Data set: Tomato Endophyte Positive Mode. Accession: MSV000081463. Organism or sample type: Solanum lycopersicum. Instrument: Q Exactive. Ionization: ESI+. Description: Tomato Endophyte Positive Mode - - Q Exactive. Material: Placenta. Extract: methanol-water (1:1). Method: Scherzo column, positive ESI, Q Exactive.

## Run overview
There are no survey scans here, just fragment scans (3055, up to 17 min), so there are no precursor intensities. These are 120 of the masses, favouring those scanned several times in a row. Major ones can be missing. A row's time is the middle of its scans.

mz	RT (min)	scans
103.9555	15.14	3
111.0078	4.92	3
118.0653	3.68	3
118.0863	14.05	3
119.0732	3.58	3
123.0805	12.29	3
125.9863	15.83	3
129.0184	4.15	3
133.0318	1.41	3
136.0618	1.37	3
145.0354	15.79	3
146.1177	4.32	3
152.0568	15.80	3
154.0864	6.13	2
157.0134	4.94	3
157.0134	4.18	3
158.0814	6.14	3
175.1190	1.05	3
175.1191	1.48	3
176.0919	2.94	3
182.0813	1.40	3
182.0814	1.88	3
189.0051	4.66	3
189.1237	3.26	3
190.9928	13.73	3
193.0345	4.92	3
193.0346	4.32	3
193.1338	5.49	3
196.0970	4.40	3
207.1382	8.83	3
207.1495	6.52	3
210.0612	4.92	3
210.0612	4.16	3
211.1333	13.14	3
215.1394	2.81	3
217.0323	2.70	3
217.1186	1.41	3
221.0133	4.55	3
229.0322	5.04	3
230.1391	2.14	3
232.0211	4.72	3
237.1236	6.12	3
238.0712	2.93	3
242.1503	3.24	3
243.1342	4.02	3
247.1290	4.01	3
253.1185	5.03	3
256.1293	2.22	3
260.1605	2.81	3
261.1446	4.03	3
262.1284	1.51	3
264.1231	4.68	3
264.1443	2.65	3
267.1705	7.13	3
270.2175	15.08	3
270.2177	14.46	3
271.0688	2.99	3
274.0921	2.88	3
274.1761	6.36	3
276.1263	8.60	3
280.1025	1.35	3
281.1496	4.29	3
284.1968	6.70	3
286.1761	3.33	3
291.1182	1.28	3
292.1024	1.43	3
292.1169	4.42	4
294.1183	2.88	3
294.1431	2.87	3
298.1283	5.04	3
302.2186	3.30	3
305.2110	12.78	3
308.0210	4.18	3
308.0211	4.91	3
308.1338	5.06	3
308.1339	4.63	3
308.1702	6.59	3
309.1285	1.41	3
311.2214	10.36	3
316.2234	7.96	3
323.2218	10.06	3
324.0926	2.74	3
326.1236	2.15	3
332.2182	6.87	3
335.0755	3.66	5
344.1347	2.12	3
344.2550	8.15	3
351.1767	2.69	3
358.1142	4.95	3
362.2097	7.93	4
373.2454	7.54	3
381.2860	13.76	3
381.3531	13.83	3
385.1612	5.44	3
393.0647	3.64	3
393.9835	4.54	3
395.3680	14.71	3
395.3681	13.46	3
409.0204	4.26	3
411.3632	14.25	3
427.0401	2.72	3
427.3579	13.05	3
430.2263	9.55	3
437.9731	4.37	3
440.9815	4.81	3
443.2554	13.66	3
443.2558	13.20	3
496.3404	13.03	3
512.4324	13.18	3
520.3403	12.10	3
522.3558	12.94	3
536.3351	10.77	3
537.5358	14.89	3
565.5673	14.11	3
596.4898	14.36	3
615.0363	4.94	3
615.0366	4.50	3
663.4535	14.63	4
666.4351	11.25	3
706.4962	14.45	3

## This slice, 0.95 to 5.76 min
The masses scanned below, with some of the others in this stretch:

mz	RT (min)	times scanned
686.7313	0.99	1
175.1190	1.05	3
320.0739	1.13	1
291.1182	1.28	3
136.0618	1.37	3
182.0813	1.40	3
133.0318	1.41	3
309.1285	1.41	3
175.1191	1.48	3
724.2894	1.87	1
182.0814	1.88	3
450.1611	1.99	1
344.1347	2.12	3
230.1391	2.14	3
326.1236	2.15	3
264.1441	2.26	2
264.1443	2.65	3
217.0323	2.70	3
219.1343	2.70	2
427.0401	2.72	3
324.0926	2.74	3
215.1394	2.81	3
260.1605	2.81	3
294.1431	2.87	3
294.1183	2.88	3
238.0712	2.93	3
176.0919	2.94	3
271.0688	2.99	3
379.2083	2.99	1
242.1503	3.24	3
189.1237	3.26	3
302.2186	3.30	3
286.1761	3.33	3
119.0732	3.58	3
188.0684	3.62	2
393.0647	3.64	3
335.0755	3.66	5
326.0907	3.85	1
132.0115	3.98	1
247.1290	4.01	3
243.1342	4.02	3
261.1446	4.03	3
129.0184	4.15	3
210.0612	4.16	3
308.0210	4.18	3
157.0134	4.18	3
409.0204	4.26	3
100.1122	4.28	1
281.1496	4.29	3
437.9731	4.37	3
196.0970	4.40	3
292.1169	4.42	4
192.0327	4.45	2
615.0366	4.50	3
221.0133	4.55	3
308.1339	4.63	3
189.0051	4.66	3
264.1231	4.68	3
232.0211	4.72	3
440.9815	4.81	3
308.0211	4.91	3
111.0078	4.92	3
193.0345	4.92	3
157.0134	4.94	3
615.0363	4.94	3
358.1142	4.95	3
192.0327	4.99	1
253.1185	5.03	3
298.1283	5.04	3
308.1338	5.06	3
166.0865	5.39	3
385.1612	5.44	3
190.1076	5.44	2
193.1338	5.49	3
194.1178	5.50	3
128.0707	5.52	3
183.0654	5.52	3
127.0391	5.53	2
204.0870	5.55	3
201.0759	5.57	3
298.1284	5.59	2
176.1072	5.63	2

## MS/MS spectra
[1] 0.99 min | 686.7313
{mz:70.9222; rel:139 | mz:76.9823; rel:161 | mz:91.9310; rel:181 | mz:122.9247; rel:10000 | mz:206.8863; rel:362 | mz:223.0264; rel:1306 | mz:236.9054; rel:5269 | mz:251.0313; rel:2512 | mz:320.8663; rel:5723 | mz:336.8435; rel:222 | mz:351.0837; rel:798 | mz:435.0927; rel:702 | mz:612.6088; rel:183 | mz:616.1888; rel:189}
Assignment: Likely inorganic or metal-containing ion. (p = 0.80)

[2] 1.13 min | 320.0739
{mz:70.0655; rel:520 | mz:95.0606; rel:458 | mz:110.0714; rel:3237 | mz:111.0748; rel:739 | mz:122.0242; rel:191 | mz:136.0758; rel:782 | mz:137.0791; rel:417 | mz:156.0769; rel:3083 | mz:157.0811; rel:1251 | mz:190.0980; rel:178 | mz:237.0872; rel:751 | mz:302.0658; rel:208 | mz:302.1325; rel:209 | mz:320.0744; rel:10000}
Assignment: Tentative composition C10H19KNO8+. Another ion of the same compound would help confirm this.

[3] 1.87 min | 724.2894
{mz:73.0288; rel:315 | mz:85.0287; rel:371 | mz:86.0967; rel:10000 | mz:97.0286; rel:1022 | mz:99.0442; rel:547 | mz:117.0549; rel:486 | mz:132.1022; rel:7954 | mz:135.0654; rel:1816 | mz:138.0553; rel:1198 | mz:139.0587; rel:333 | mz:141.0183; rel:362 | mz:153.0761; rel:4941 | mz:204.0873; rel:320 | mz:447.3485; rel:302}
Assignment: Small ions: 153.0761 C5H13O5+, 138.0553 C7H8NO2+, 132.1022 C6H14NO2+, 99.0442 C5H7O2+, 97.0286 C5H5O2+, 86.0967 C5H12N+. Often a marker: 86.0967 (leucine or isoleucine immonium); isomers are possible. No formula scored well. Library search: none.

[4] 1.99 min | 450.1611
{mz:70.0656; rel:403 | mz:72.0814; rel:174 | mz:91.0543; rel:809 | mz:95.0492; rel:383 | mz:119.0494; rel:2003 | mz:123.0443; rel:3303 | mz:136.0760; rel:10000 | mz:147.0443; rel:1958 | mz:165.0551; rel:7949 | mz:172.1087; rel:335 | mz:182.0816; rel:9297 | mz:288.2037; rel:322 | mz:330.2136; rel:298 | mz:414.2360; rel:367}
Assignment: Formula only (level 4): ion C18H28NO12+; adduct uncertain.
Assigned peaks: 91.0543: C7H7+; 119.0494: C8H7O+; 123.0443: C7H7O2+; 147.0443: C9H7O2+; 165.0551: C9H9O3+; 182.0816: C9H12NO3+

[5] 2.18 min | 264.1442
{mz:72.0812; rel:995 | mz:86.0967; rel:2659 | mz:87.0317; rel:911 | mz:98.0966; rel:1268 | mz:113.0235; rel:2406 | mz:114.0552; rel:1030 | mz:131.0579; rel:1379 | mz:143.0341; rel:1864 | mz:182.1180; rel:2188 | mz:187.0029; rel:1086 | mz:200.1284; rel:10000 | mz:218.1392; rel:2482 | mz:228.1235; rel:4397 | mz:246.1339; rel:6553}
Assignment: Likely formula C11H21NO6 ([M+H]+, ion C11H22NO6+). (p = 0.94). Likely class: Carboxylic acids and derivatives.
Chance of each structure for C11H21NO6 [M+H]+: CC(C)CC(NCC(=O)C(O)C(O)CO)C(=O)O (0.19); CC(C)CC(NCC1(O)OCC(O)C1O)C(=O)O (in silico) (0.06); not listed (0.75)
Assigned peaks: 72.0812: C4H10N+; 86.0967: C5H12N+; 98.0966: C6H12N+; 113.0235: C5H5O3+; 114.0552: C5H8NO2+; 143.0341: C6H7O4+; 182.1180: C10H16NO2+; 200.1284: C10H18NO3+; 218.1392: C10H20NO4+; 228.1235: C11H18NO4+; 246.1339: C11H20NO5+

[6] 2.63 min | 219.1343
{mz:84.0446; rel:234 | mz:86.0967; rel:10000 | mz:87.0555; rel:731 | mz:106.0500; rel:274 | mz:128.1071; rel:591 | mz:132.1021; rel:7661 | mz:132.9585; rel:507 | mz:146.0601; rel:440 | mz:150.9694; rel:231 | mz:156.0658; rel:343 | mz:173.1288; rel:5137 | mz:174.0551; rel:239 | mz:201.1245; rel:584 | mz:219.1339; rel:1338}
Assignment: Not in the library, but it fragments like Gly-Ile (CCC(C)C(NC(=O)CN)C(=O)O) offset by +30.0106 = +CH2O. 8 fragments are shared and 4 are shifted. Ion C9H19N2O4+, neutral C9H18N2O4. Treat the relationship as a lead only.
Assigned peaks: 84.0446: C4H6NO+; 86.0967: C5H12N+; 87.0555: C3H7N2O+; 132.1021: C6H14NO2+; 156.0658: C7H10NO3+; 173.1288: C8H17N2O2+; 201.1245: C9H17N2O3+; 219.1339: C9H19N2O4+ precursor

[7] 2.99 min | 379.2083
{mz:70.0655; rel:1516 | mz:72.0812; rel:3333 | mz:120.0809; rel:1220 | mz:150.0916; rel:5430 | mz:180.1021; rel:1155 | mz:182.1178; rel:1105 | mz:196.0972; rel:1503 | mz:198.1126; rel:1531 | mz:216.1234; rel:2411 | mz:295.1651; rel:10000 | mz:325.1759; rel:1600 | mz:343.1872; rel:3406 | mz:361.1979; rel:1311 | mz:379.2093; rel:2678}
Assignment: Likely formula C16H30N2O8 ([M+H]+, ion C16H31N2O8+). (p = 0.97). Likely class: Carboxylic acids and derivatives.
Chance of each structure for C16H30N2O8 [M+H]+: CC(C)C(NC(=O)C(NCC(=O)C(O)C(O)C(O)CO)C(C)C)C(=O)O (in silico) (0.12); CC(C)C(NC(=O)C(NCC1(O)OC(CO)C(O)C1O)C(C)C)C(=O)O (in silico) (0.04); not listed (0.84)
Assigned peaks: 70.0655: C4H8N+; 72.0812: C4H10N+; 120.0809: C8H10N+; 150.0916: C9H12NO+; 180.1021: C10H14NO2+; 182.1178: C10H16NO2+; 196.0972: C10H14NO3+; 198.1126: C10H16NO3+; 216.1234: C10H18NO4+; 295.1651: C15H23N2O4+; 325.1759: C16H25N2O5+; 343.1872: C16H27N2O6+; 361.1979: C16H29N2O7+; 379.2093: C16H31N2O8+ precursor

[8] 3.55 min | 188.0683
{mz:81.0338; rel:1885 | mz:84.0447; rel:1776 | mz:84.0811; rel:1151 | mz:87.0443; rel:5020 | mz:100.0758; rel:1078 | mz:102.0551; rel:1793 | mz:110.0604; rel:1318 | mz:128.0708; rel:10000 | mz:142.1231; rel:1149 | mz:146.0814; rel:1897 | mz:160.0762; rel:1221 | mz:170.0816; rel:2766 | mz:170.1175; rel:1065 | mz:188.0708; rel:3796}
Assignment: Ion formula C9H11NNaO2+; adduct and structure open. Another ion of the same compound would help confirm this. (p = 0.93).
Assigned peaks: 81.0338: C5H5O+; 84.0447: C4H6NO+; 84.0811: C5H10N+; 87.0443: C4H7O2+; 100.0758: C5H10NO+; 102.0551: C4H8NO2+; 110.0604: C6H8NO+; 128.0708: C6H10NO2+

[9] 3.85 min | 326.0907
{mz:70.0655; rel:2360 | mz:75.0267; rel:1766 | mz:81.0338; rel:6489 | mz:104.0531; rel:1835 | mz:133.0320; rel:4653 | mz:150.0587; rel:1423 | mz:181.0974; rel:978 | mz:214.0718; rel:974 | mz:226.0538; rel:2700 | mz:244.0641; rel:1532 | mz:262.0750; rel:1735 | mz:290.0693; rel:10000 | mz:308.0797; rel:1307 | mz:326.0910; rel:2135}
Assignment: Likely formula C11H19NO8S ([M+H]+, ion C11H20NO8S+). (p = 0.99). Likely class: Carboxylic acids and derivatives.
Chance of each structure for C11H19NO8S [M+H]+: CSCCC(NC(=O)C1OC(O)C(O)C(O)C1O)C(=O)O (in silico) (0.17); not listed (0.83)
Assigned peaks: 70.0655: C4H8N+; 75.0267: C3H7S+; 81.0338: C5H5O+; 104.0531: C4H10NS+; 133.0320: C5H9O2S+; 150.0587: C5H12NO2S+; 214.0718: C9H12NO5+; 226.0538: C10H12NO3S+; 244.0641: C10H14NO4S+; 262.0750: C10H16NO5S+; 290.0693: C11H16NO6S+; 308.0797: C11H18NO7S+; 326.0910: C11H20NO8S+ precursor

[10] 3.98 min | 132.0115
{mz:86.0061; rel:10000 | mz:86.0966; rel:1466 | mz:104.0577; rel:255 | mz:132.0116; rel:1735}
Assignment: Likely formula C4H5NO2S ([M+H]+, ion C4H6NO2S+). (p = 0.91).
Assigned peaks: 86.0061: C3H4NS+; 132.0116: C4H6NO2S+ precursor

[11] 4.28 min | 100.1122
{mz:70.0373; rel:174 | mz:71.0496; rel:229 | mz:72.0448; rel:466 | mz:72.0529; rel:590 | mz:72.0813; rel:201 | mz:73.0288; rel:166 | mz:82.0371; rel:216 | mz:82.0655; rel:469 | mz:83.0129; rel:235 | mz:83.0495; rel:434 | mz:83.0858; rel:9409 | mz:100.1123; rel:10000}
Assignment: Ion formula C6H14N+; adduct and structure open. Possibly formed in the source. (p = 1.00).
Assigned peaks: 83.0858: C6H11+; 100.1123: C6H14N+ precursor

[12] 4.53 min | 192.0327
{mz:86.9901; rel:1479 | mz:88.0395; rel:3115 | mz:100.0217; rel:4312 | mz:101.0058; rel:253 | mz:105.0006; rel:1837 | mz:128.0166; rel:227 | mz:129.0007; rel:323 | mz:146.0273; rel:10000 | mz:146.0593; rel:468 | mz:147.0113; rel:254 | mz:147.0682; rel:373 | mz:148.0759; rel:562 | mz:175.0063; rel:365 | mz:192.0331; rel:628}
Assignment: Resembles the [M+H]+ spectrum of a known compound (CC(NC(CS)C(=O)O)C(=O)O, m/z 194.0482); the precursor differs by -H2. 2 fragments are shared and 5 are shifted. That gives C6H9NO4S ([M+H]+). Most simply two fewer hydrogens (one more ring or double bond), position undetermined. The link is tentative.
Assigned peaks: 86.9901: C3H3OS+; 88.0395: C3H6NO2+; 100.0217: C4H6NS+; 105.0006: C3H5O2S+; 129.0007: C5H5O2S+; 146.0273: C5H8NO2S+; 192.0331: C6H10NO4S+ precursor

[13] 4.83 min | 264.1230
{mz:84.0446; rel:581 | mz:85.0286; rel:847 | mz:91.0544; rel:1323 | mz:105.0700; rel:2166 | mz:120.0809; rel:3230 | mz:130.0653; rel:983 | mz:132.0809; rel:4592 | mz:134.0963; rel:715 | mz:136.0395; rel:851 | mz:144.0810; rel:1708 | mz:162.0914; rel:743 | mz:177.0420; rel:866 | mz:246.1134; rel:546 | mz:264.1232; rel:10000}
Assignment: Ion formula C14H18NO4+; adduct and structure open. (p = 0.99).
Assigned peaks: 84.0446: C4H6NO+; 85.0286: C4H5O2+; 91.0544: C7H7+; 105.0700: C8H9+; 120.0809: C8H10N+; 130.0653: C9H8N+; 132.0809: C9H10N+; 134.0963: C9H12N+; 136.0395: C7H6NO2+; 144.0810: C10H10N+; 162.0914: C10H12NO+; 177.0420: C9H7NO3+•; 246.1134: C14H16NO3+; 264.1232: C14H18NO4+ precursor

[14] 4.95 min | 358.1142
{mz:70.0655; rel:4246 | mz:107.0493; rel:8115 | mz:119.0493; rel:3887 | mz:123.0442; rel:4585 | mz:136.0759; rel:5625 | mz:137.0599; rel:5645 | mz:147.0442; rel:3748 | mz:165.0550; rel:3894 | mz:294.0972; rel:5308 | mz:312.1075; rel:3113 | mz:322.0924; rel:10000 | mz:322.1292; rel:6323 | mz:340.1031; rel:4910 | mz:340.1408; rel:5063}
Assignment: Likely formula C15H19NO9 ([M+H]+, ion C15H20NO9+). (p = 0.98). Likely class: Carboxylic acids and derivatives.
Chance of each structure for C15H19NO9 [M+H]+: O=C(O)C(Cc1ccc(O)cc1)NC(=O)C1OC(O)C(O)C(O)C1O (in silico) (0.17); not listed (0.83)
Assigned peaks: 70.0655: C4H8N+; 107.0493: C7H7O+; 119.0493: C8H7O+; 123.0442: C7H7O2+; 136.0759: C8H10NO+; 137.0599: C8H9O2+; 147.0442: C9H7O2+; 165.0550: C9H9O3+; 294.0972: C14H16NO6+; 312.1075: C14H18NO7+; 322.0924: C15H16NO7+; 340.1031: C15H18NO8+

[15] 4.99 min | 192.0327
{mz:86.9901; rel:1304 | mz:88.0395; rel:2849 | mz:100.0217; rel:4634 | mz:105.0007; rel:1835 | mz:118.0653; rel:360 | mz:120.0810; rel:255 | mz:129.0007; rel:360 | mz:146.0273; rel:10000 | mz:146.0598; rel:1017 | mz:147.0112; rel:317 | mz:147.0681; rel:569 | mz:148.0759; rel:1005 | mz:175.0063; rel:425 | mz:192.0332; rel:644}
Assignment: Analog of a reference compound (CC(NC(CS)C(=O)O)C(=O)O); mass difference -2.0157, -H2. 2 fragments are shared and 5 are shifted. Ion C6H10NO4S+, neutral C6H9NO4S. Reads as two fewer hydrogens (one more ring or double bond). Treat the relationship as a lead only.
Assigned peaks: 86.9901: C3H3OS+; 88.0395: C3H6NO2+; 100.0217: C4H6NS+; 105.0007: C3H5O2S+; 129.0007: C5H5O2S+; 146.0273: C5H8NO2S+; 192.0332: C6H10NO4S+ precursor

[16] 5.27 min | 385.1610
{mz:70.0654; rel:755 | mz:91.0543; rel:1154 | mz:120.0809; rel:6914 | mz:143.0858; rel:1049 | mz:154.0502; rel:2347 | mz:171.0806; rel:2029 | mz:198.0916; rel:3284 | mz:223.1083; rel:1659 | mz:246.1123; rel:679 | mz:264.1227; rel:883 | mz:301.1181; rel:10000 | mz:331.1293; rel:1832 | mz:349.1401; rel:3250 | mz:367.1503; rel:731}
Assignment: Likely formula C17H24N2O8 ([M+H]+, ion C17H25N2O8+). (p = 0.99). Likely class: Carboxylic acids and derivatives.
Chance of each structure for C17H24N2O8 [M+H]+: O=C(O)CNC(=O)C(Cc1ccccc1)NCC(=O)C(O)C(O)C(O)CO (in silico) (0.09); O=C(O)CNC(=O)C(Cc1ccccc1)NCC1(O)OC(CO)C(O)C1O (in silico) (0.06); not listed (0.85)
Assigned peaks: 70.0654: C4H8N+; 91.0543: C7H7+; 120.0809: C8H10N+; 143.0858: C11H11+; 154.0502: C7H8NO3+; 171.0806: C12H11O+; 198.0916: C13H12NO+; 223.1083: C11H15N2O3+; 246.1123: C14H16NO3+; 264.1227: C14H18NO4+; 301.1181: C16H17N2O4+; 331.1293: C17H19N2O5+; 349.1401: C17H21N2O6+; 367.1503: C17H23N2O7+

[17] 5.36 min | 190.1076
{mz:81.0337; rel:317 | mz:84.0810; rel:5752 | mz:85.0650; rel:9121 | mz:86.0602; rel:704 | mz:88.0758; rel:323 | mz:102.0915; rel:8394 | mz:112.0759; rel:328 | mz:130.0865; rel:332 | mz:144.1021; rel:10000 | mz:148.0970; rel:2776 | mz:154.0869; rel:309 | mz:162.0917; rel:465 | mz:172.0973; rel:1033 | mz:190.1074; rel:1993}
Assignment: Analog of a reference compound (CC(=O)NC(CCCCNC(C)C(=O)O)C(=O)O); mass difference -71.0371, -C3H5NO. 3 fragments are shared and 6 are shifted. Likely C8H15NO4, observed as [M+H]+. The scaffold is a hypothesis.
Assigned peaks: 84.0810: C5H10N+; 85.0650: C5H9O+; 102.0915: C5H12NO+; 130.0865: C6H12NO2+; 144.1021: C7H14NO2+; 148.0970: C6H14NO3+; 154.0869: C8H12NO2+; 172.0973: C8H14NO3+; 190.1074: C8H16NO4+ precursor

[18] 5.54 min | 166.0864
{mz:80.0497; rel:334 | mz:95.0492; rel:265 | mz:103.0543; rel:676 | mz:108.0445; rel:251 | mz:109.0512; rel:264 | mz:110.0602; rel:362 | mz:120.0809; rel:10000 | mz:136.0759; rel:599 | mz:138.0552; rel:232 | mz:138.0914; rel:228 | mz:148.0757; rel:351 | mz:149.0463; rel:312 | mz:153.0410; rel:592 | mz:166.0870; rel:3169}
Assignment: Ion formula C9H12NO2+; adduct and structure open. (p = 1.00).
Assigned peaks: 103.0543: C8H7+; 120.0809: C8H10N+; 136.0759: C8H10NO+; 166.0870: C9H12NO2+ precursor

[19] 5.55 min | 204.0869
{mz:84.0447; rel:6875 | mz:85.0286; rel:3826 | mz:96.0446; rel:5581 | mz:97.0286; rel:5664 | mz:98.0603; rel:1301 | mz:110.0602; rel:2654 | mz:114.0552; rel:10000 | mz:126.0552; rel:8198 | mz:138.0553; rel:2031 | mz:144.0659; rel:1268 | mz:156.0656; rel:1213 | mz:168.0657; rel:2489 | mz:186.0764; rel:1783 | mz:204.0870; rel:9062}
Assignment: Ion formula C8H14NO5+; adduct and structure open. (p = 1.00). Likely class: Organooxygen compounds.
Chance of each structure: CC1=NC2C(O1)OC(CO)C(O)C2O as [M+H]+ (0.20); N-acetylglucosamine, CC(=O)NC1C(O)OC(CO)C(O)C1O as [M+H-H2O]+ (0.05); not listed (0.75)
Assigned peaks: 84.0447: C4H6NO+; 85.0286: C4H5O2+; 96.0446: C5H6NO+; 97.0286: C5H5O2+; 98.0603: C5H8NO+; 110.0602: C6H8NO+; 114.0552: C5H8NO2+; 126.0552: C6H8NO2+; 138.0553: C7H8NO2+; 144.0659: C6H10NO3+; 156.0656: C7H10NO3+; 168.0657: C8H10NO3+; 186.0764: C8H12NO4+; 204.0870: C8H14NO5+ precursor

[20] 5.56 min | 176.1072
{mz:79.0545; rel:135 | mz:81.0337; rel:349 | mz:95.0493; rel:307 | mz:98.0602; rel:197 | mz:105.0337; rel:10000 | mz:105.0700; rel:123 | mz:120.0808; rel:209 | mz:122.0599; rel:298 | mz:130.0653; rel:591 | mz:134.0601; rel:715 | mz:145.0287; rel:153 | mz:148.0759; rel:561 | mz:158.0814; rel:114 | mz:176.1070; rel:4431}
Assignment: Ion formula C11H14NO+; adduct and structure open. (p = 0.99).
Assigned peaks: 105.0337: C7H5O+; 130.0653: C9H8N+; 134.0601: C8H8NO+; 148.0759: C9H10NO+; 176.1070: C11H14NO+ precursor

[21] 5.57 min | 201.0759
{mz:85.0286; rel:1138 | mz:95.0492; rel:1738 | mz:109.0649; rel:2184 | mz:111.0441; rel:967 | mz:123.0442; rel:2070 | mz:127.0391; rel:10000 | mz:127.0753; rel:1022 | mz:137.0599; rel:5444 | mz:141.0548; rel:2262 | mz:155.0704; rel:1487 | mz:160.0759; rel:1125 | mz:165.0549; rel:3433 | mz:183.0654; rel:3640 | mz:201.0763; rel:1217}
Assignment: Ion formula C9H13O5+; adduct and structure open. (p = 0.99).
Assigned peaks: 85.0286: C4H5O2+; 95.0492: C6H7O+; 109.0649: C7H9O+; 111.0441: C6H7O2+; 123.0442: C7H7O2+; 127.0391: C6H7O3+; 127.0753: C7H11O2+; 137.0599: C8H9O2+; 141.0548: C7H9O3+; 155.0704: C8H11O3+; 165.0549: C9H9O3+; 183.0654: C9H11O4+; 201.0763: C9H13O5+ precursor

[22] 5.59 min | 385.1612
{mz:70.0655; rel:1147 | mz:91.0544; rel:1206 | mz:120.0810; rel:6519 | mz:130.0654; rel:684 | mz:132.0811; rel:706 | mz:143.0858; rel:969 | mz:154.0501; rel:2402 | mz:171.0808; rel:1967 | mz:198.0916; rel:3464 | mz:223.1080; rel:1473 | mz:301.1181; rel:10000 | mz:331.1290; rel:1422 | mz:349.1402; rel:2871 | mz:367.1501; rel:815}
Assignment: Likely formula C17H24N2O8 ([M+H]+, ion C17H25N2O8+). (p = 0.98). Likely class: Carboxylic acids and derivatives.
Chance of each structure for C17H24N2O8 [M+H]+: O=C(O)CNC(=O)C(Cc1ccccc1)NCC(=O)C(O)C(O)C(O)CO (in silico) (0.09); O=C(O)CNC(=O)C(Cc1ccccc1)NCC1(O)OC(CO)C(O)C1O (in silico) (0.06); not listed (0.85)
Assigned peaks: 70.0655: C4H8N+; 91.0544: C7H7+; 120.0810: C8H10N+; 130.0654: C9H8N+; 132.0811: C9H10N+; 143.0858: C11H11+; 154.0501: C7H8NO3+; 171.0808: C12H11O+; 198.0916: C13H12NO+; 223.1080: C11H15N2O3+; 301.1181: C16H17N2O4+; 331.1290: C17H19N2O5+; 349.1402: C17H21N2O6+; 367.1501: C17H23N2O7+

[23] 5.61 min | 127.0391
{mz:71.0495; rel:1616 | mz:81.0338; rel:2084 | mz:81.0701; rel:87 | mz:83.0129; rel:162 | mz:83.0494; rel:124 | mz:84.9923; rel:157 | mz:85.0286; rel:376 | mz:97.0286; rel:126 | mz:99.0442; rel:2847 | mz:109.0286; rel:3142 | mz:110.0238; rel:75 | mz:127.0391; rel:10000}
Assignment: Ion formula C6H7O3+; adduct and structure open. (p = 1.00).
Assigned peaks: 71.0495: C4H7O+; 81.0338: C5H5O+; 83.0129: C4H3O2+; 84.9923: C3HO3+; 85.0286: C4H5O2+; 97.0286: C5H5O2+; 99.0442: C5H7O2+; 109.0286: C6H5O2+; 127.0391: C6H7O3+ precursor

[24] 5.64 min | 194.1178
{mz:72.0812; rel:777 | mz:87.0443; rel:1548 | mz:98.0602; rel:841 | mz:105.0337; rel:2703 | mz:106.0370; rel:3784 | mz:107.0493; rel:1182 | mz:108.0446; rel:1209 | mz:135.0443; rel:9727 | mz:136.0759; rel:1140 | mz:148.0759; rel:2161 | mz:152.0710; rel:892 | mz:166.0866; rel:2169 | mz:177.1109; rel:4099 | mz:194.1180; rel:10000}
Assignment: Ion formula C11H16NO2+; adduct and structure open. (p = 0.99).
Assigned peaks: 72.0812: C4H10N+; 87.0443: C4H7O2+; 98.0602: C5H8NO+; 105.0337: C7H5O+; 107.0493: C7H7O+; 108.0446: C6H6NO+; 135.0443: C8H7O2+; 136.0759: C8H10NO+; 148.0759: C9H10NO+; 152.0710: C8H10NO2+; 166.0866: C9H12NO2+; 194.1180: C11H16NO2+ precursor

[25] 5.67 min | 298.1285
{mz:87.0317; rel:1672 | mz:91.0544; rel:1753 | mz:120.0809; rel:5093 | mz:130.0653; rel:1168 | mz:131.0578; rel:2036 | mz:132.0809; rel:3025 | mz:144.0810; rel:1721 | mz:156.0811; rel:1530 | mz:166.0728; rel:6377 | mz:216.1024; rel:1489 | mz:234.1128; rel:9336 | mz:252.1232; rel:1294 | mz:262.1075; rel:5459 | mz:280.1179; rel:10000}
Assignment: Likely formula C14H19NO6 ([M+H]+, ion C14H20NO6+). (p = 0.96). Likely class: Carboxylic acids and derivatives.
Chance of each structure for C14H19NO6 [M+H]+: O=C(O)C(Cc1ccccc1)NCC(=O)C(O)C(O)CO (0.17); O=C(O)C(Cc1ccccc1)NCC1(O)OCC(O)C1O (0.14); not listed (0.69)
Assigned peaks: 91.0544: C7H7+; 120.0809: C8H10N+; 130.0653: C9H8N+; 132.0809: C9H10N+; 144.0810: C10H10N+; 156.0811: C11H10N+; 216.1024: C13H14NO2+; 234.1128: C13H16NO3+; 252.1232: C13H18NO4+; 262.1075: C14H16NO4+; 280.1179: C14H18NO5+

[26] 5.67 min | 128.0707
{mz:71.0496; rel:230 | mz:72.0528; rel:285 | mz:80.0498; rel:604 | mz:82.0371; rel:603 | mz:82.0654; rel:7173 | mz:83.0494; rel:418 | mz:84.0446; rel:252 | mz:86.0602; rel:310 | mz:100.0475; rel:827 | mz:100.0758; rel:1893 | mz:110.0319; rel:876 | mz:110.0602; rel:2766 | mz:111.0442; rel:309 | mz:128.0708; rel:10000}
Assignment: Ion formula C6H10NO2+; adduct and structure open. (p = 1.00).
Assigned peaks: 80.0498: C5H6N+; 82.0654: C5H8N+; 83.0494: C5H7O+; 86.0602: C4H8NO+; 100.0758: C5H10NO+; 110.0602: C6H8NO+; 111.0442: C6H7O2+; 128.0708: C6H10NO2+ precursor

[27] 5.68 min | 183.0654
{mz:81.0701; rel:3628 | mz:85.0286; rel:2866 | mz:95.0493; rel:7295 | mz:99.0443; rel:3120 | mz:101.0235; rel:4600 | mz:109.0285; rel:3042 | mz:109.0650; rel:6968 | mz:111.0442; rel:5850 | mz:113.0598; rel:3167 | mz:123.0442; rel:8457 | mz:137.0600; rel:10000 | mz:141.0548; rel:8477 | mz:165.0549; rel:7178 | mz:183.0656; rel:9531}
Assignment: Ion formula C9H11O4+; adduct and structure open. (p = 0.99).
Assigned peaks: 81.0701: C6H9+; 85.0286: C4H5O2+; 95.0493: C6H7O+; 99.0443: C5H7O2+; 101.0235: C4H5O3+; 109.0285: C6H5O2+; 109.0650: C7H9O+; 111.0442: C6H7O2+; 113.0598: C6H9O2+; 123.0442: C7H7O2+; 137.0600: C8H9O2+; 141.0548: C7H9O3+; 165.0549: C9H9O3+; 183.0656: C9H11O4+ precursor

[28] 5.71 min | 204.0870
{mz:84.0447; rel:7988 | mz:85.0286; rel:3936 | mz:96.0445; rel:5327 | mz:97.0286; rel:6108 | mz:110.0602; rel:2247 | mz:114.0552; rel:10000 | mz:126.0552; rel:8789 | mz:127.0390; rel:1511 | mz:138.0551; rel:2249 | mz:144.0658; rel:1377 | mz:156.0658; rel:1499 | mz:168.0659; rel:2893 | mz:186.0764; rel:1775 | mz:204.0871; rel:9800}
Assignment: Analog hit: Glucosamine | NC1C(O)OC(CO)C(O)C1O | [M+H-H2O]+ | delta +42.0106 | +C2H2O. 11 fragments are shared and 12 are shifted. That gives C8H14NO5+. The link is tentative.
Assigned peaks: 84.0447: C4H6NO+; 85.0286: C4H5O2+; 96.0445: C5H6NO+; 97.0286: C5H5O2+; 110.0602: C6H8NO+; 114.0552: C5H8NO2+; 126.0552: C6H8NO2+; 127.0390: C6H7O3+; 138.0551: C7H8NO2+; 144.0658: C6H10NO3+; 156.0658: C7H10NO3+; 168.0659: C8H10NO3+; 186.0764: C8H12NO4+; 204.0871: C8H14NO5+ precursor

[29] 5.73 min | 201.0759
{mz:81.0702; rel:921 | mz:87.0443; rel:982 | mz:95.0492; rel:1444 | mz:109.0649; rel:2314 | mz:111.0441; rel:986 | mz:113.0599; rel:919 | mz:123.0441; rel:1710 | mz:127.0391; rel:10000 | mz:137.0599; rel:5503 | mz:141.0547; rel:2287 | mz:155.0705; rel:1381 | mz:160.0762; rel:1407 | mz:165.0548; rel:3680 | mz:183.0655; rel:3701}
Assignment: Ion formula C9H13O5+; adduct and structure open. (p = 0.99).
Assigned peaks: 81.0702: C6H9+; 87.0443: C4H7O2+; 95.0492: C6H7O+; 109.0649: C7H9O+; 111.0441: C6H7O2+; 113.0599: C6H9O2+; 123.0441: C7H7O2+; 127.0391: C6H7O3+; 137.0599: C8H9O2+; 141.0547: C7H9O3+; 155.0705: C8H11O3+; 165.0548: C9H9O3+; 183.0655: C9H11O4+

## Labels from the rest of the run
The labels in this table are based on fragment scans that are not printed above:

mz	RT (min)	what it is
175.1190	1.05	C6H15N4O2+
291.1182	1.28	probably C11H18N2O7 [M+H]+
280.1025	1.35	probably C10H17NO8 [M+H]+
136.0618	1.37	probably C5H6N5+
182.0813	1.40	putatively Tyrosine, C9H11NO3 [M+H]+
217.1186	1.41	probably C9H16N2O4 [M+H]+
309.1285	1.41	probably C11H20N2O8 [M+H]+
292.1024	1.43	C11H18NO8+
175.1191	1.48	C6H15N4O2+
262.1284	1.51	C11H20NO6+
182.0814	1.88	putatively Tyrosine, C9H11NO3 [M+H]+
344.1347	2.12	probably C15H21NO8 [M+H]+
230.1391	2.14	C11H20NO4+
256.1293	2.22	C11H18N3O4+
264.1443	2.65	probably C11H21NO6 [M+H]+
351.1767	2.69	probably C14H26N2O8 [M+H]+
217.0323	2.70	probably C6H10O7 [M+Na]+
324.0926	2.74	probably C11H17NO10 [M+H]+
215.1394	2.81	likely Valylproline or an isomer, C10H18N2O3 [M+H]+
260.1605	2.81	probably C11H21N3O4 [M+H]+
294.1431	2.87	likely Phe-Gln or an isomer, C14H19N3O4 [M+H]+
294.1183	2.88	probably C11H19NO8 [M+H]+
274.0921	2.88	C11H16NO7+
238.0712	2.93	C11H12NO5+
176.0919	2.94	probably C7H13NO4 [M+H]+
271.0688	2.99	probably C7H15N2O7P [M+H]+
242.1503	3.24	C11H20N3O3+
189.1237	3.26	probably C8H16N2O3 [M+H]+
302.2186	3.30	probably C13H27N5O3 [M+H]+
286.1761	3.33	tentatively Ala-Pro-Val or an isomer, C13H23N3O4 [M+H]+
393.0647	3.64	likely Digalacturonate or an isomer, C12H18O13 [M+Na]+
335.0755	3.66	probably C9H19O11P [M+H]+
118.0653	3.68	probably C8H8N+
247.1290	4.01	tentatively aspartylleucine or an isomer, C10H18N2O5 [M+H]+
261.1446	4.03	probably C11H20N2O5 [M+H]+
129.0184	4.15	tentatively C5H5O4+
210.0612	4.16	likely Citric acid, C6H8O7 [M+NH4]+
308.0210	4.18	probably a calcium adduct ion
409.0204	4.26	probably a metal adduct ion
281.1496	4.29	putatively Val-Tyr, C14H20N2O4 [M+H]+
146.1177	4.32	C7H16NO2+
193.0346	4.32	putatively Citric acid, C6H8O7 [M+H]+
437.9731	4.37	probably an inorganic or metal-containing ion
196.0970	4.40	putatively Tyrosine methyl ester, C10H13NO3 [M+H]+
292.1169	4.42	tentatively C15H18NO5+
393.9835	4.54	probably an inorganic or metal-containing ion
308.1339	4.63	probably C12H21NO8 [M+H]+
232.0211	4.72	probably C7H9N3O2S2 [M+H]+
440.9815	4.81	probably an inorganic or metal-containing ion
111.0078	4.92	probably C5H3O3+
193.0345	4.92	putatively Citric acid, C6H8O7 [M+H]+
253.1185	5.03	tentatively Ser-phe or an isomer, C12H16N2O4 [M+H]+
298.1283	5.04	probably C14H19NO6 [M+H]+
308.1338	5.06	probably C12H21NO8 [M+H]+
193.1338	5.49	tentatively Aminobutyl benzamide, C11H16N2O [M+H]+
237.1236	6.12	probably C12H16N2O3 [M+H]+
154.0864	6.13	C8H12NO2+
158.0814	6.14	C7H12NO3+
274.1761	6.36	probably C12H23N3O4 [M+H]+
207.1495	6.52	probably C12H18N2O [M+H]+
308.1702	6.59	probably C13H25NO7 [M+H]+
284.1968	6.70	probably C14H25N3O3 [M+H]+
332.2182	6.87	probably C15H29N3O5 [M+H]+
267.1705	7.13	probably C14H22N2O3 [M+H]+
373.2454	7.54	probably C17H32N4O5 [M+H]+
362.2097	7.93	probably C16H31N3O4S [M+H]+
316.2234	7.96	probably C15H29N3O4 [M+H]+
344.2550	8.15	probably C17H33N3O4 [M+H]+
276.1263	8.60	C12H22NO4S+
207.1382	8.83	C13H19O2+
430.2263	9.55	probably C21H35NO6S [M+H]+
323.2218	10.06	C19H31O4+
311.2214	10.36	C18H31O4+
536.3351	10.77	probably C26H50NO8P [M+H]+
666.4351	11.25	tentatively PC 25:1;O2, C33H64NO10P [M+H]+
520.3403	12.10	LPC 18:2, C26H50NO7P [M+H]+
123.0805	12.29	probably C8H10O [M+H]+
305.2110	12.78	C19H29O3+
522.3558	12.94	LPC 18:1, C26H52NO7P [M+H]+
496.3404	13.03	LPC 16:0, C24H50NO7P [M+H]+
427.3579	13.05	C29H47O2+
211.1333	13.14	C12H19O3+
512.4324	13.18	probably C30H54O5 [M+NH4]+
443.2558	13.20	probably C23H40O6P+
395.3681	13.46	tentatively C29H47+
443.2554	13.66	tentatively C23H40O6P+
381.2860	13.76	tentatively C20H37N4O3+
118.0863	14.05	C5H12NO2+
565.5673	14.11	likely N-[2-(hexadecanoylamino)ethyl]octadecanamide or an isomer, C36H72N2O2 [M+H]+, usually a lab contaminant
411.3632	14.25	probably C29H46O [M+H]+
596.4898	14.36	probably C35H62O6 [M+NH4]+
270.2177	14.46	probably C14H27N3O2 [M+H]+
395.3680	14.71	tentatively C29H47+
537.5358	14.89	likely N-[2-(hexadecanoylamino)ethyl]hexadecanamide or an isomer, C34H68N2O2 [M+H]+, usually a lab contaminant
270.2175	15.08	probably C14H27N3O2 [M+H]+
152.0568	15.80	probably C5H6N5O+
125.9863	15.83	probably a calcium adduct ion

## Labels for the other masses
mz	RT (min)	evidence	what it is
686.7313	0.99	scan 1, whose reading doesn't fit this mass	unlabelled
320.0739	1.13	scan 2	tentatively C10H19KNO8+
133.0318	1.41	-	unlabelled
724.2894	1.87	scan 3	unlabelled
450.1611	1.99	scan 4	C18H28NO12+
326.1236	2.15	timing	probably [M+H-H2O]+ of the molecule that gives 344.1347 (C15H21NO8)
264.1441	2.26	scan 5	probably C11H21NO6 [M+H]+
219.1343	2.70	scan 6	C9H19N2O4+
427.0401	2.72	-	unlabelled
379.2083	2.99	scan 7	probably C16H30N2O8 [M+H]+
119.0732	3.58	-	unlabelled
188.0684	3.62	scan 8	probably C9H11NNaO2+
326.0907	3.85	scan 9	probably C11H19NO8S [M+H]+
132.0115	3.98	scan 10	probably C4H5NO2S [M+H]+
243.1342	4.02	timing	probably [M+H-H2O]+ of the molecule that gives 261.1446 (C11H20N2O5)
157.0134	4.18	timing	probably [M+H-2H2O]+ of the molecule that gives 210.0612 (likely Citric acid)
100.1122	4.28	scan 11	C6H14N+
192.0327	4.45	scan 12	probably C6H9NO4S [M+H]+
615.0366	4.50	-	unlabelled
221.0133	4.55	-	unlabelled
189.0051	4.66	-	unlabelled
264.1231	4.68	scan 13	C14H18NO4+
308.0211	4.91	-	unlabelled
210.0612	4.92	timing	probably [M+NH4]+ of the molecule that gives 193.0345 (putatively Citric acid)
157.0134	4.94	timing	probably [M+H-2H2O]+ of the molecule that gives 193.0345 (putatively Citric acid)
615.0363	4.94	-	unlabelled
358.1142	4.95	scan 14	probably C15H19NO9 [M+H]+
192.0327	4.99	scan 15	C6H10NO4S+
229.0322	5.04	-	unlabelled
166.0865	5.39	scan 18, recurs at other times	C9H12NO2+ (perhaps background, or a peak's tail)
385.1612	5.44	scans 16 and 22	probably C17H24N2O8 [M+H]+
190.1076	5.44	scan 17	probably C8H15NO4 [M+H]+
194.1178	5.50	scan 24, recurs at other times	C11H16NO2+ (perhaps background, or a peak's tail)
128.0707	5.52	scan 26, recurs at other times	C6H10NO2+ (perhaps background, or a peak's tail)
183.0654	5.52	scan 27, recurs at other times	C9H11O4+ (perhaps background, or a peak's tail)
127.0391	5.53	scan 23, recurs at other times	C6H7O3+ (perhaps background, or a peak's tail)
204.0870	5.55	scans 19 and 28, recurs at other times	C8H14NO5+ (perhaps background, or a peak's tail)
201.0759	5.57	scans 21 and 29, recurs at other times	C9H13O5+ (perhaps background, or a peak's tail)
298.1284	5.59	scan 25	probably C14H19NO6 [M+H]+
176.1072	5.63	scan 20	C11H14NO+
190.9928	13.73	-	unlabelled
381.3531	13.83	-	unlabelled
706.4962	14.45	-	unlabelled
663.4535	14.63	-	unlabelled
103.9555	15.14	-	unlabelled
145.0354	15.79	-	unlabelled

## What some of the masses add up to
- At 2.12 min, 2 masses probably come from one molecule, C15H21NO8: 344.1347 [M+H]+ and 326.1236 [M+H-H2O]+.
- At 4.03 min, 2 masses probably come from one molecule, C11H20N2O5: 261.1446 [M+H]+ and 243.1342 [M+H-H2O]+.
- At 4.16 min, 2 masses probably come from one molecule, likely Citric acid (C6H8O7): 210.0612 [M+NH4]+ and 157.0134 [M+H-2H2O]+.
- At 4.92 min, 3 masses probably come from one molecule, putatively Citric acid (C6H8O7): 193.0345 [M+H]+, 210.0612 [M+NH4]+ and 157.0134 [M+H-2H2O]+.